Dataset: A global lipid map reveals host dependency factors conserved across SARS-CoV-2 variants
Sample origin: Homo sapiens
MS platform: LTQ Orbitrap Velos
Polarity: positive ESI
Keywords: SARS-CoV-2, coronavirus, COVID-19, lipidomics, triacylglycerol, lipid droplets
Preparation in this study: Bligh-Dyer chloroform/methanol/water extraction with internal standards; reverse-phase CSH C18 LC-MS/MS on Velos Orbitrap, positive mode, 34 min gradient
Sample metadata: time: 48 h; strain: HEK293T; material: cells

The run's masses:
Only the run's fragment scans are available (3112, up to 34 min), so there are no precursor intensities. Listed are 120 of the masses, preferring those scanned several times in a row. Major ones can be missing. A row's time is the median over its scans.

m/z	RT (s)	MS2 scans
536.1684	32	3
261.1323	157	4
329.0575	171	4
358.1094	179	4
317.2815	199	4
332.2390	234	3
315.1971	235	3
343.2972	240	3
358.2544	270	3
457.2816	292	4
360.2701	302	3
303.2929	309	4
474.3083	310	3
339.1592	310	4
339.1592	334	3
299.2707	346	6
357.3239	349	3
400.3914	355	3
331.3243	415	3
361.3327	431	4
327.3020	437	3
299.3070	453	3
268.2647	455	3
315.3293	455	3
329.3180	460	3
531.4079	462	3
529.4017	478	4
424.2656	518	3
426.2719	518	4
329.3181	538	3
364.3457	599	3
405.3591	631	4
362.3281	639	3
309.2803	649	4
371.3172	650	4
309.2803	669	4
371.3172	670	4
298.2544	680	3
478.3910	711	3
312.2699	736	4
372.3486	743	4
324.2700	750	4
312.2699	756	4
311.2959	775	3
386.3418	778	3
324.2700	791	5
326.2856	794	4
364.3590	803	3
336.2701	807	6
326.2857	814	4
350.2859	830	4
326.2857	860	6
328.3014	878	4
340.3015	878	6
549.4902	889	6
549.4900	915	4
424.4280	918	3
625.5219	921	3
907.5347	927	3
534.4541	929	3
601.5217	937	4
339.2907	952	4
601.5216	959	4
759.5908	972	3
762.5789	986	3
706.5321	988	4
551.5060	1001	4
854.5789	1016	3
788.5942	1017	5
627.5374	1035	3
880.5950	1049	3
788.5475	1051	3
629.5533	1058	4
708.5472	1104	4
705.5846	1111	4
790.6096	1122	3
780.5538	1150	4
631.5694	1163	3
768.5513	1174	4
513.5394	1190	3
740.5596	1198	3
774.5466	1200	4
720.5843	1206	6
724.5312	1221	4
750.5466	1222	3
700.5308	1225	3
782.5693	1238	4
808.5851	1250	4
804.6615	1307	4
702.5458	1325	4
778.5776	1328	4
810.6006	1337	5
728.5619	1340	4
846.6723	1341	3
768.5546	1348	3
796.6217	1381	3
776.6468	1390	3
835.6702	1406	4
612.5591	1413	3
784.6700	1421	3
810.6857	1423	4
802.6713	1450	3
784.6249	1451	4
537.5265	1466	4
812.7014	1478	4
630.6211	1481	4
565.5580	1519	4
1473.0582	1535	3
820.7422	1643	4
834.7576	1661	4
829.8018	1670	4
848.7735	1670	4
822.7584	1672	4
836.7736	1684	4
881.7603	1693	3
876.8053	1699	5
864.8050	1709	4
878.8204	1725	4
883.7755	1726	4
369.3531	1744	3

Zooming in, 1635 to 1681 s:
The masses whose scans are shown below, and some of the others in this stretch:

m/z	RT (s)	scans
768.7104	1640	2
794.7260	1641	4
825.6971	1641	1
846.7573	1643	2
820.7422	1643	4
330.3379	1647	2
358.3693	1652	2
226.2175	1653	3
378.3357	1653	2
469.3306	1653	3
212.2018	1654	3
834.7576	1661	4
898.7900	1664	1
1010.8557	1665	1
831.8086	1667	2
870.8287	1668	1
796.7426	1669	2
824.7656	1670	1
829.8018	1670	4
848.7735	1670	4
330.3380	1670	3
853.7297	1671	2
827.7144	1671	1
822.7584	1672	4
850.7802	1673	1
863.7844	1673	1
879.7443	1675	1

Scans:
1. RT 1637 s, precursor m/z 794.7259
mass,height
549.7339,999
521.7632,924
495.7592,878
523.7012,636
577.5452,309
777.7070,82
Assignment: Ion formula probably C49H96NO6+. A better scan would help confirm this. Much of the strong signal is not assigned to this ion.

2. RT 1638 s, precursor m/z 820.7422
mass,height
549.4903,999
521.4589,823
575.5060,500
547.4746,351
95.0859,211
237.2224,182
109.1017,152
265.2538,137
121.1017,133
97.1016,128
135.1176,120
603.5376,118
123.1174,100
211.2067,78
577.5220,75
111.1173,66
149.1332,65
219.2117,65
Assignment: triacylglycerol; TG 48:2; C51H94O6; [M+NH4]+.
Peak assignments:
  603.5376 C39H71O4+
  577.5220 C37H69O4+
  575.5060 C37H67O4+
  549.4903 C35H65O4+
  547.4746 C35H63O4+
  521.4589 C33H61O4+
  265.2538 C18H33O+
  237.2224 C16H29O+
  219.2117 C16H27+
  211.2067 C14H27O+
  149.1332 C11H17+
  135.1176 C10H15+
  123.1174 C9H15+
  121.1017 C9H13+
  111.1173 C8H15+
  109.1017 C8H13+
  97.1016 C7H13+
  95.0859 C7H11+

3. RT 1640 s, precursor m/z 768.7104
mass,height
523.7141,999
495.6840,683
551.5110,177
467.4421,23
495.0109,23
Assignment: Ion formula probably C47H94NO6+.

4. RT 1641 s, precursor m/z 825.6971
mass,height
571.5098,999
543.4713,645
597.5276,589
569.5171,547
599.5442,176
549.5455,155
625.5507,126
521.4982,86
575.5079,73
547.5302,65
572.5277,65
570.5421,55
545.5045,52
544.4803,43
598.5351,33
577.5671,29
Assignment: Appears at about the same time as scan 2, and the two masses fit one molecule, C51H94O6, as [M+NH4]+ there and [M+Na]+ here. So this ion is probably C51H94NaO6+.
Peak assignments:
  599.5442 C40H71O3+
  597.5276 C40H69O3+
  575.5079 C37H67O4+
  569.5171 C35H69O5+

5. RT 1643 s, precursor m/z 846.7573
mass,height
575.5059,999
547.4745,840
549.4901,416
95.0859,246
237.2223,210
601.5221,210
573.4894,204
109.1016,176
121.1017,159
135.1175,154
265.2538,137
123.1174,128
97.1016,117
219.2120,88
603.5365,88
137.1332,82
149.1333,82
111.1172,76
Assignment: Lipid: TG 50:3 (C53H96O6, [M+NH4]+).
Peak assignments:
  603.5365 C39H71O4+
  601.5221 C39H69O4+
  575.5059 C37H67O4+
  573.4894 C37H65O4+
  549.4901 C35H65O4+
  547.4745 C35H63O4+
  265.2538 C18H33O+
  237.2223 C16H29O+
  219.2120 C16H27+
  149.1333 C11H17+
  137.1332 C10H17+
  135.1175 C10H15+
  123.1174 C9H15+
  121.1017 C9H13+
  111.1172 C8H15+
  109.1016 C8H13+
  97.1016 C7H13+
  95.0859 C7H11+

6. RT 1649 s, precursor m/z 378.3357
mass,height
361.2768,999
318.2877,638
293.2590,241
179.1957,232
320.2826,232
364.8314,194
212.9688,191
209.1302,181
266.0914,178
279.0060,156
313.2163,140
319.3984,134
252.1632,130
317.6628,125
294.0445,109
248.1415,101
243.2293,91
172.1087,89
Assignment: Composition C22H45NNaO2+; not identified further. Another ion of the same compound would help confirm this. Much of the strong signal is not assigned to this ion.

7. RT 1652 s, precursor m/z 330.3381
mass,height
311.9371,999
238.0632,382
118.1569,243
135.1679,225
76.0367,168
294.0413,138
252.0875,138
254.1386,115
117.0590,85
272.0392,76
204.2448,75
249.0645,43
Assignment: Ion formula probably C20H44NO2+. Much of the strong signal is not assigned to this ion.

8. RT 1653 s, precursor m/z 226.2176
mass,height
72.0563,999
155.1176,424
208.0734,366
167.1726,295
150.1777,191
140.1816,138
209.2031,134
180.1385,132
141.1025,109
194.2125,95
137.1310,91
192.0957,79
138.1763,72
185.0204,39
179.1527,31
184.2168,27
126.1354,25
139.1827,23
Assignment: Ion formula probably C14H28NO+. A better scan would help confirm this. Much of the strong signal is not assigned to this ion.

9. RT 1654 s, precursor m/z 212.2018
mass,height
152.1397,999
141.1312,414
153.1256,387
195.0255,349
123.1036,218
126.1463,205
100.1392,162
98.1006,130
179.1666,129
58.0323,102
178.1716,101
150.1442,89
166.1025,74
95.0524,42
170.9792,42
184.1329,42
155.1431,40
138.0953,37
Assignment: Ion formula probably C13H26NO+. Much of the strong signal is not assigned to this ion.

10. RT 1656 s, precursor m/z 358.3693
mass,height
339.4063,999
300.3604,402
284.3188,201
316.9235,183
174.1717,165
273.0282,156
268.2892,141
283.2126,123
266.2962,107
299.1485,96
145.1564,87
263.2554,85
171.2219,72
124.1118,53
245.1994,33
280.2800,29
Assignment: Ion formula probably C22H48NO2+.

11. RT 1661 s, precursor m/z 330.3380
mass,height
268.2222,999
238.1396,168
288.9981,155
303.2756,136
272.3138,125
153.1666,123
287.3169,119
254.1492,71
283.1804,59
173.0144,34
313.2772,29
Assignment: Ion formula probably C20H44NO2+. Much of the strong signal is not assigned to this ion.

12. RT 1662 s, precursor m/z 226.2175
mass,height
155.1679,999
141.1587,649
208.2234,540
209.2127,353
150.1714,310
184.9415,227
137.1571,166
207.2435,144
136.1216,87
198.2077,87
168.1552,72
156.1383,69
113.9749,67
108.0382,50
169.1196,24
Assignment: Ion formula probably C14H28NO+. Much of the strong signal is not assigned to this ion.

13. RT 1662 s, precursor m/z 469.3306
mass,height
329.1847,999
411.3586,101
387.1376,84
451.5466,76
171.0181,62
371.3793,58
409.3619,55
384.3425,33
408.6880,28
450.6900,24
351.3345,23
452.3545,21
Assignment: Ion formula probably C28H46NaO4+. A better scan would help confirm this. Much of the strong signal is not assigned to this ion.

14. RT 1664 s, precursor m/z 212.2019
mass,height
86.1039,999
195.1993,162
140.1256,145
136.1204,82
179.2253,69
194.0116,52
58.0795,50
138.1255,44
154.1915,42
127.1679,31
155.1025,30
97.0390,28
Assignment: Ion formula probably C13H26NO+. A better scan would help confirm this. Much of the strong signal is not assigned to this ion.

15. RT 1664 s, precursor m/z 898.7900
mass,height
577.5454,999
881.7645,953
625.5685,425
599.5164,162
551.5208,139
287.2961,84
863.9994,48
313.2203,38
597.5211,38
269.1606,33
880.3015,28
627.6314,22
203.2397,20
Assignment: Composition C57H104NO6+; not identified further. Class: Glycerolipids.
Peak assignments:
  881.7645 C57H101O6+ (NH3 lost)
  551.5208 C39H67O+
  287.2961 C18H39O2+

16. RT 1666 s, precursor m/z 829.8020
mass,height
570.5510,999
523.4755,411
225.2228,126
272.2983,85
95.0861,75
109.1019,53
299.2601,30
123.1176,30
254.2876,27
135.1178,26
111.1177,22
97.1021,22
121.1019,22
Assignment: Low-mass fragments fit 109.1019 C8H13+, 95.0861 C7H11+.

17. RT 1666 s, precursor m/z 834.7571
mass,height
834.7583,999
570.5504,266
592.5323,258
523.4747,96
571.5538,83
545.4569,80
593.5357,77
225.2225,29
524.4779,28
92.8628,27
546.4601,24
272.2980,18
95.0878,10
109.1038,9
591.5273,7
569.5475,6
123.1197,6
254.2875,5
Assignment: Ion formula probably C52H100NO6+. A better scan would help confirm this.
Peak assignments:
  834.7583 precursor
  592.5323 C37H70NO4+
  570.5504 C35H72NO4+
  523.4747 C33H63O4+
  225.2225 C15H29O+

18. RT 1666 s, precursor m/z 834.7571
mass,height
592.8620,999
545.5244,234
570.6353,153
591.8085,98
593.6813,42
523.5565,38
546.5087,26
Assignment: Ion formula probably C52H100NO6+. A better scan would help confirm this. Much of the strong signal is not assigned to this ion.

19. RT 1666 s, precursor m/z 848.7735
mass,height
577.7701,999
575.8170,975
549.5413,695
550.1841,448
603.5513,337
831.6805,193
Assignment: Ion formula probably C53H102NO6+.

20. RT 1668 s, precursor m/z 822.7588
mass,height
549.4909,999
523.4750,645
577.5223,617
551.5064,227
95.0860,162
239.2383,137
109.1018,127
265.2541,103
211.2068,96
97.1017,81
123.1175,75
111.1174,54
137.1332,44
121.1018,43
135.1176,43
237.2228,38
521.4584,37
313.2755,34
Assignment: [M+NH4]+ of TG 48:1, C51H96O6 (rule-based lipid annotation).
Peak assignments:
  577.5223 C37H69O4+
  551.5064 C35H67O4+
  549.4909 C35H65O4+
  523.4750 C33H63O4+
  265.2541 C18H33O+
  239.2383 C16H31O+
  211.2068 C14H27O+
  137.1332 C10H17+
  135.1176 C10H15+
  123.1175 C9H15+
  121.1018 C9H13+
  111.1174 C8H15+
  109.1018 C8H13+
  97.1017 C7H13+
  95.0860 C7H11+

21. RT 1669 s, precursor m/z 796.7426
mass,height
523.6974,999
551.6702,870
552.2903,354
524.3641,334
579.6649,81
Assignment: Ion formula probably C49H98NO6+.

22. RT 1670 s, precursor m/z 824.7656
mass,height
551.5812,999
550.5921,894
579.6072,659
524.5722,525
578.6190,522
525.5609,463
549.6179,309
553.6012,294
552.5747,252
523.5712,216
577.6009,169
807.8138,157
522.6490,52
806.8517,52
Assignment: Ion formula probably C51H100NO6+. What was isolated is the M+2 isotope of that ion.

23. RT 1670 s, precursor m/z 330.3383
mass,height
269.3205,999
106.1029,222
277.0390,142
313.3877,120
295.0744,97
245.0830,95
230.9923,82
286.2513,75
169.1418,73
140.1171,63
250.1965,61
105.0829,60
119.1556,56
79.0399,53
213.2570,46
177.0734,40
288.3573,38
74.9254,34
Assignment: Composition C20H44NO2+; not identified further.

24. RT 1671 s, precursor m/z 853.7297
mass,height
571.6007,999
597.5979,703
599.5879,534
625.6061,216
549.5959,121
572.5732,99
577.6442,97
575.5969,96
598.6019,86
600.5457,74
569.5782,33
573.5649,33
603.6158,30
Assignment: Composition C53H98NaO6+; not identified further. A better scan would help confirm this.

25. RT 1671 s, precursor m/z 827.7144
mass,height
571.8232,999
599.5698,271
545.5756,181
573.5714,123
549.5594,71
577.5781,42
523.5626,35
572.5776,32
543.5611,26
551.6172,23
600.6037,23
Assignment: Appears at about the same time as scan 20, and the two masses fit one molecule, C51H96O6, as [M+NH4]+ there and [M+Na]+ here. So this ion is probably C51H96NaO6+.

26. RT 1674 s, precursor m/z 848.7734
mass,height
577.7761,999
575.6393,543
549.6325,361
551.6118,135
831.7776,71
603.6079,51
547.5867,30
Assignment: Ion formula probably C53H102NO6+.

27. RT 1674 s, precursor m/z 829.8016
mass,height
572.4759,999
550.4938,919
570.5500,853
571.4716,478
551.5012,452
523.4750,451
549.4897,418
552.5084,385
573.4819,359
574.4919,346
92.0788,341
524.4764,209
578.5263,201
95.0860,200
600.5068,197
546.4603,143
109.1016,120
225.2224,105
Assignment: Low-mass fragments fit 109.1016 C8H13+, 95.0860 C7H11+.

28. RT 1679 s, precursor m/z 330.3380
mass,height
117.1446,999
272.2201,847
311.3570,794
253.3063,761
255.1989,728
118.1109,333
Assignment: Ion formula probably C20H44NO2+. Much of the strong signal is not assigned to this ion.

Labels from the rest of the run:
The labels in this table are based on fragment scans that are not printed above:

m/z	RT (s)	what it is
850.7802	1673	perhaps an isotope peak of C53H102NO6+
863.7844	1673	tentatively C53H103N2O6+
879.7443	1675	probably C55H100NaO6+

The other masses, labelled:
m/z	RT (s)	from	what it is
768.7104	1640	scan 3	tentatively C47H94NO6+
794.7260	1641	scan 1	tentatively C49H96NO6+ (the spectrum may be mixed)
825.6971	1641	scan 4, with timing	probably [M+Na]+ of the molecule that gives 820.7422 (TG 48:2)
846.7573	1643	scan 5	TG 50:3, C53H96O6 [M+NH4]+
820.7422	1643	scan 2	TG 48:2, C51H94O6 [M+NH4]+
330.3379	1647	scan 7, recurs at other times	tentatively C20H44NO2+ (the spectrum may be mixed) (perhaps background, or a peak's tail)
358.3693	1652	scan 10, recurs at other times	tentatively C22H48NO2+ (perhaps background, or a peak's tail)
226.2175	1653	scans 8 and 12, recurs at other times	tentatively C14H28NO+ (the spectrum may be mixed) (perhaps background, or a peak's tail)
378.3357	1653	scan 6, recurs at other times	probably C22H45NNaO2+ (the spectrum may be mixed) (perhaps background, or a peak's tail)
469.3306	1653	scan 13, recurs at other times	tentatively C28H46NaO4+ (the spectrum may be mixed) (perhaps background, or a peak's tail)
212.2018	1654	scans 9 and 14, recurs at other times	tentatively C13H26NO+ (the spectrum may be mixed) (perhaps background, or a peak's tail)
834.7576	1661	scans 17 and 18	tentatively C52H100NO6+
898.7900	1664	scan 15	C57H104NO6+
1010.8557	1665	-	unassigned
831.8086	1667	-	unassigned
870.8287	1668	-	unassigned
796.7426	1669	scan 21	tentatively C49H98NO6+
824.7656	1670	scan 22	perhaps an isotope peak of C51H100NO6+
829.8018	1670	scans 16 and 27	unassigned
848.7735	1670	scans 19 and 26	tentatively C53H102NO6+
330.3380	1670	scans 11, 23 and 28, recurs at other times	tentatively C20H44NO2+ (the spectrum may be mixed) (perhaps background, or a peak's tail)
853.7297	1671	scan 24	probably C53H98NaO6+
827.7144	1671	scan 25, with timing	probably [M+Na]+ of the molecule that gives 822.7584 (TG 48:1)
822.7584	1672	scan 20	TG 48:1, C51H96O6 [M+NH4]+

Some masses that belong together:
- At 1643 s, 2 masses probably come from one molecule, TG 48:2 (C51H94O6): 820.7422 [M+NH4]+ and 825.6971 [M+Na]+.
- At 1672 s, 2 masses probably come from one molecule, TG 48:1 (C51H96O6): 822.7584 [M+NH4]+ and 827.7144 [M+Na]+.